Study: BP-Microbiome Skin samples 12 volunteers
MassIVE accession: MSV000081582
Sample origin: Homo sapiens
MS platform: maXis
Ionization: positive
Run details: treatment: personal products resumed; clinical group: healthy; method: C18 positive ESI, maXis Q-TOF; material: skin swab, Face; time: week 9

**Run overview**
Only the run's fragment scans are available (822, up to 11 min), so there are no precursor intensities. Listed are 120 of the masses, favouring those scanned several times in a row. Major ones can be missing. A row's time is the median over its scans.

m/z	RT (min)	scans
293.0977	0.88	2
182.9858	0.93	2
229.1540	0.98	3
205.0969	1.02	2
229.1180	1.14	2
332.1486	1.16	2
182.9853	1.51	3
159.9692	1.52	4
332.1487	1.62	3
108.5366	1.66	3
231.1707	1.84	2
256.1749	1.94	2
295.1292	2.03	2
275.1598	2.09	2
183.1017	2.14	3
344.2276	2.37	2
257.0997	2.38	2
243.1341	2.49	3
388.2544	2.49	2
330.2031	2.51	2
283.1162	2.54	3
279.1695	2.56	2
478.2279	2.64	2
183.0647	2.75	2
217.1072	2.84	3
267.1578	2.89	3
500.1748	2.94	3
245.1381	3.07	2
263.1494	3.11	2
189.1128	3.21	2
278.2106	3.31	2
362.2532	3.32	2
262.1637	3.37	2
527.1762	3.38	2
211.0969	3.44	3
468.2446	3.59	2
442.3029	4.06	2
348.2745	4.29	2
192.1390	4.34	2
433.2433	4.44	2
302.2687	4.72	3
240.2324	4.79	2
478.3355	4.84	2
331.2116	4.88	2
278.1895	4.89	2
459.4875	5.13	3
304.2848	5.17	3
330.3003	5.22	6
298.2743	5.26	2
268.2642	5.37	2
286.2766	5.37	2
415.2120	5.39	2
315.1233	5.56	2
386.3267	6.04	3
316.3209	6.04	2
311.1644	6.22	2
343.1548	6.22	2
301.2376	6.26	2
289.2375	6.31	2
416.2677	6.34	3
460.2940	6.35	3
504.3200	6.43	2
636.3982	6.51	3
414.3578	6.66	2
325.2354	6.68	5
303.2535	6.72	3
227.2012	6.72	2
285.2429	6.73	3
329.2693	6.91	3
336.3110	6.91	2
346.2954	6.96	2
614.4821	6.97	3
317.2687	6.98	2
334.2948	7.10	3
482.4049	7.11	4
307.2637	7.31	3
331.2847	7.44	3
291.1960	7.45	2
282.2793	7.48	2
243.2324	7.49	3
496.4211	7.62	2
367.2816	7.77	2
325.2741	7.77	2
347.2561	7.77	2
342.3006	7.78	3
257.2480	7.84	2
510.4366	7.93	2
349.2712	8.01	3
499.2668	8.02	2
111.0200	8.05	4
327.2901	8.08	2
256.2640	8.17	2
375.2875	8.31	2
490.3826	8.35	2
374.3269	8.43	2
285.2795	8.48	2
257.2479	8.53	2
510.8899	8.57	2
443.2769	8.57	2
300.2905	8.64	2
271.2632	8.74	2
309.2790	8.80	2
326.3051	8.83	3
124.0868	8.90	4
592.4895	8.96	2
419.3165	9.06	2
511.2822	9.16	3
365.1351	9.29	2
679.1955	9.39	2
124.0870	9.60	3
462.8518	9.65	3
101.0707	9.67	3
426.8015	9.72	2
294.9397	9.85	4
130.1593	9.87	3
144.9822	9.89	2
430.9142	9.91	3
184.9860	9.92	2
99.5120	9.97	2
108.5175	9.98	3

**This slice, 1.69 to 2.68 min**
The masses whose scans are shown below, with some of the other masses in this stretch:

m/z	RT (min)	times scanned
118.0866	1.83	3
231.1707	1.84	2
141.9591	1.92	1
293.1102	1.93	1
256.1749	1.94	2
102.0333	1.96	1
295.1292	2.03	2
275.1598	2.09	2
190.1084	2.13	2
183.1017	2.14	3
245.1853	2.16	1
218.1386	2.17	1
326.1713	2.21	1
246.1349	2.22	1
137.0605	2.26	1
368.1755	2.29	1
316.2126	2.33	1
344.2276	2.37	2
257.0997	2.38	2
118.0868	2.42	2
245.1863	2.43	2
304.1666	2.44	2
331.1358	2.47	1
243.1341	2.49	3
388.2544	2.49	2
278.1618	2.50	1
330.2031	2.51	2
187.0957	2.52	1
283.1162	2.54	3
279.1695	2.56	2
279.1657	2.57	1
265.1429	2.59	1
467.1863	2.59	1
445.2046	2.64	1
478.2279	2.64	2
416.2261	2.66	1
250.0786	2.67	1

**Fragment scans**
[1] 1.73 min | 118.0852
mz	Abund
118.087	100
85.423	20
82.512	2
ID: Ion formula probably C5H12NO2+. A better scan would help confirm this.

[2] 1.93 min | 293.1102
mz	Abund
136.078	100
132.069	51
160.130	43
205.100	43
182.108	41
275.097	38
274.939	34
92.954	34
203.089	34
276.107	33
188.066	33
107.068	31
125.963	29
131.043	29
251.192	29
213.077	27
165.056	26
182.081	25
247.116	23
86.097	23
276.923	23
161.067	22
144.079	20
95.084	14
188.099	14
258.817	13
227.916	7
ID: Precursor loses C5H8O4 to 161.067. Small ions: 86.097 C5H12N+. Commonly read as 86.097 (leucine or isoleucine immonium), though other structures fit.

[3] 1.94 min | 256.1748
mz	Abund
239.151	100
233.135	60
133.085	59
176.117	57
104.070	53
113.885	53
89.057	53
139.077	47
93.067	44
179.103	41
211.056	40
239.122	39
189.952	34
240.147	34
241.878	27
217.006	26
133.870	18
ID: Composition C10H26NO6+; not identified further. A better scan would help confirm this. Much of the strong signal is not assigned to this ion.

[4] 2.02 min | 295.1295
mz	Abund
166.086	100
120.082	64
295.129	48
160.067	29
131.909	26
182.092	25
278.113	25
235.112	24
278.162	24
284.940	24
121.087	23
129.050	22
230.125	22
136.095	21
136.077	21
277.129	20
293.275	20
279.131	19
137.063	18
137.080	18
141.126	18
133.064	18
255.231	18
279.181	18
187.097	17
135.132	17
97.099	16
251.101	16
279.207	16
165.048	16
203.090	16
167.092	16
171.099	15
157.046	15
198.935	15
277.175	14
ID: Composition C14H19N2O5+; not identified further. A better scan would help confirm this.

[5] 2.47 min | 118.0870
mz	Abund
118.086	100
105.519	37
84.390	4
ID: Ion formula probably C5H12NO2+. A better scan would help confirm this.

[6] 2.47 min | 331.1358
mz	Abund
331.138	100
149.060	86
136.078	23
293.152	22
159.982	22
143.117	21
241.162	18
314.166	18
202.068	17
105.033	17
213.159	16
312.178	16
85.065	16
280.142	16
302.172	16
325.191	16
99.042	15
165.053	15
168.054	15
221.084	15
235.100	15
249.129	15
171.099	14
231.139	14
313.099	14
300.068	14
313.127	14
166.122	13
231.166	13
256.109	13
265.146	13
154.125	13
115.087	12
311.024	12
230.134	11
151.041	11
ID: Small ions: 115.087 C5H11N2O+.

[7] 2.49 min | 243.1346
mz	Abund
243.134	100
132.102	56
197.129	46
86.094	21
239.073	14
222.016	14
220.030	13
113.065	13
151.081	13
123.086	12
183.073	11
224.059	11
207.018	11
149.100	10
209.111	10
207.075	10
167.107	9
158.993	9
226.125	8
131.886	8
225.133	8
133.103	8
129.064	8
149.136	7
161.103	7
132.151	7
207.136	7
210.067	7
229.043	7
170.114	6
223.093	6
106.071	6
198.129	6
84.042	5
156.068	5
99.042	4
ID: Ion formula probably C11H19N2O4+.

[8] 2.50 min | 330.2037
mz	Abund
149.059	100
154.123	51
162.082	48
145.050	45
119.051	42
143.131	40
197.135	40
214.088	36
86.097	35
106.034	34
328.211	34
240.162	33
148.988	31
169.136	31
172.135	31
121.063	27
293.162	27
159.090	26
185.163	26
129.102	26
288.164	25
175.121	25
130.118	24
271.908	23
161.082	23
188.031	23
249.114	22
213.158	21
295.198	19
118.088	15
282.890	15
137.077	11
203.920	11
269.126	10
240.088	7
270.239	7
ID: Ion formula probably C15H28N3O5+. The call may need more than this one scan.

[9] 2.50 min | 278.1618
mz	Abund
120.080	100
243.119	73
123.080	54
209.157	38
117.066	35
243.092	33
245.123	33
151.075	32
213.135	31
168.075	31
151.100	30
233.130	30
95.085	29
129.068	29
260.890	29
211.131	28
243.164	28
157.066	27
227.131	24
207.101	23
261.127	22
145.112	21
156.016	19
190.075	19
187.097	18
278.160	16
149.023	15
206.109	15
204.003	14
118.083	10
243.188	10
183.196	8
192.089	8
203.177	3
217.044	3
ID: Precursor loses C3H9NO2 to 187.097. Small ions: 95.085 C7H11+.

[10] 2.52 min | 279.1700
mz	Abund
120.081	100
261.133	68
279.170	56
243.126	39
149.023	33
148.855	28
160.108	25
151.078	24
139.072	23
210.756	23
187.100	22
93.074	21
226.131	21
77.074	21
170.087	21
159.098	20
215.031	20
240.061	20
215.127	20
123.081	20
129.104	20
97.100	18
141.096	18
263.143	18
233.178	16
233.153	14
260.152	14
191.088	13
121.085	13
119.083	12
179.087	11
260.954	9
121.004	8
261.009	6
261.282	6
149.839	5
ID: Ion formula probably C15H23N2O3+. A better scan would help confirm this.

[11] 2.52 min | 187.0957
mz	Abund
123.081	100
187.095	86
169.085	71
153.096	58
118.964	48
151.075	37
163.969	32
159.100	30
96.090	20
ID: Likely formula C9H14O4 ([M+H]+, ion C9H15O4+). A better scan would help confirm this.
Peaks:
- 187.095 C9H15O4+ precursor
- 169.085 C9H13O3+
- 159.100 C8H15O3+
- 151.075 C9H11O2+
- 123.081 C8H11O+

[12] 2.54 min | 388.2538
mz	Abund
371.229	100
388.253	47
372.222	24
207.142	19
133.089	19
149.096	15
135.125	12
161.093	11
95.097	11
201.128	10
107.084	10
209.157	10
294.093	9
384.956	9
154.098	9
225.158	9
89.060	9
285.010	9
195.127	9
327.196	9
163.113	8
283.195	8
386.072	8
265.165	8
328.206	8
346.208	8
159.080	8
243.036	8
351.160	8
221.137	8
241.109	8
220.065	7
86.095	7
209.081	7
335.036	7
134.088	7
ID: Ion formula probably C16H38NO9+. A better scan would help confirm this.
Peaks:
- 388.253 C16H38NO9+ precursor
- 372.222 C15H34NO9+
- 371.229 C16H35O9+
- 209.081 C11H13O4+
- 201.128 C14H17O+
- 163.113 C11H15O+
- 159.080 C11H11O+
- 149.096 C10H13O+
- 107.084 C8H11+
- 89.060 C4H9O2+

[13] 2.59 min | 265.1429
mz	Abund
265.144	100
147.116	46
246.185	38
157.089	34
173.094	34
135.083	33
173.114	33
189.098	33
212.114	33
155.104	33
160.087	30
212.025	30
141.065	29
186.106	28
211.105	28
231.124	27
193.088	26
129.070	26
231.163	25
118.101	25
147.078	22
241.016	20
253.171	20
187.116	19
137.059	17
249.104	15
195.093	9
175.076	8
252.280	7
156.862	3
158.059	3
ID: Ion formula probably C15H21O4+. Much of the strong signal is not assigned to this ion.

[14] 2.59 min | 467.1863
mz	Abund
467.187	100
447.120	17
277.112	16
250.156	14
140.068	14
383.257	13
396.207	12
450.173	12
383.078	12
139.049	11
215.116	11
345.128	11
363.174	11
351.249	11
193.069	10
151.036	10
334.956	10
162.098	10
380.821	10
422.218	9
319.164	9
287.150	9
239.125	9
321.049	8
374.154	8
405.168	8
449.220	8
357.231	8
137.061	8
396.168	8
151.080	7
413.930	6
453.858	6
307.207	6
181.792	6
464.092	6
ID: Ion formula probably C21H32NaO10+. Another ion of the same compound would help confirm this.

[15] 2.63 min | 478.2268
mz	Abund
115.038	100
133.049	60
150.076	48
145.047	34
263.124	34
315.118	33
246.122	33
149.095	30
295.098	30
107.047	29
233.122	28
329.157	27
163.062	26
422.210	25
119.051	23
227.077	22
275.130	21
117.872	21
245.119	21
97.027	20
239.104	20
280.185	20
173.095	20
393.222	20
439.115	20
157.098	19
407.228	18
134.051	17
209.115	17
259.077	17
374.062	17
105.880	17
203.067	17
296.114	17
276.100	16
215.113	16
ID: Ion formula probably C21H36NO11+.

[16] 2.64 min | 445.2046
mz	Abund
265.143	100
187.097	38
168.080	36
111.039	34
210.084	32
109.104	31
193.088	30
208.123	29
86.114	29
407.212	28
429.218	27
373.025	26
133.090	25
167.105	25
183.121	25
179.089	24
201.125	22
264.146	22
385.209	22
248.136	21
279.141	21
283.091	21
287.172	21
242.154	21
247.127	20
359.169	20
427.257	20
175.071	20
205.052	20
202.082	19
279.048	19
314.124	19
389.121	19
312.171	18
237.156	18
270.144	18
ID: Composition C21H33O10+; not identified further. A better scan would help confirm this. Much of the strong signal is not assigned to this ion.

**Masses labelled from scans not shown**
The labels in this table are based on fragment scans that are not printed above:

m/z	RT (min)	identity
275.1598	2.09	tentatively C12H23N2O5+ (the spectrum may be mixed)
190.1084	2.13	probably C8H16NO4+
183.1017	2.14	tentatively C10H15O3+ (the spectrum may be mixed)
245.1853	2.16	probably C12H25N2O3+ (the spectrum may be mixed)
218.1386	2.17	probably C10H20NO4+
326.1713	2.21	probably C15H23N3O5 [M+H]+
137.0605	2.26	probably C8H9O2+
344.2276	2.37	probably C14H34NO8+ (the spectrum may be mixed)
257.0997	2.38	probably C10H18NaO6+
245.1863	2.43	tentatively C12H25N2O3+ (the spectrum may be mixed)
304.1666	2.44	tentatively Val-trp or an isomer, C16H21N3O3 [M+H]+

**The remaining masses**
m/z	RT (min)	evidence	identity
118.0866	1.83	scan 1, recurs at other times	tentatively C5H12NO2+ (perhaps background, or a peak's tail)
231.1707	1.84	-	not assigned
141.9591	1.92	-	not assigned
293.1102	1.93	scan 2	not assigned
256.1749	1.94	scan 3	probably C10H26NO6+ (the spectrum may be mixed)
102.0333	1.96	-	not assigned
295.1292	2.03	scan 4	probably C14H19N2O5+
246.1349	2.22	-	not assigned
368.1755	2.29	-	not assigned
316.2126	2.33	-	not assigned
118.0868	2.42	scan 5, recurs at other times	tentatively C5H12NO2+ (perhaps background, or a peak's tail)
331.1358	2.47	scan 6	not assigned
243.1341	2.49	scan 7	tentatively C11H19N2O4+
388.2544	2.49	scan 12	tentatively C16H38NO9+
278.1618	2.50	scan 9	not assigned
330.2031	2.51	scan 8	tentatively C15H28N3O5+
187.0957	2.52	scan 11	probably C9H14O4 [M+H]+
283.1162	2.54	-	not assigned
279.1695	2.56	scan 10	tentatively C15H23N2O3+
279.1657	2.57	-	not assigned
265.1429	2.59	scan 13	tentatively C15H21O4+ (the spectrum may be mixed)
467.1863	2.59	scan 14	tentatively C21H32NaO10+
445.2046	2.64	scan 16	probably C21H33O10+ (the spectrum may be mixed)
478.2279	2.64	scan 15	tentatively C21H36NO11+
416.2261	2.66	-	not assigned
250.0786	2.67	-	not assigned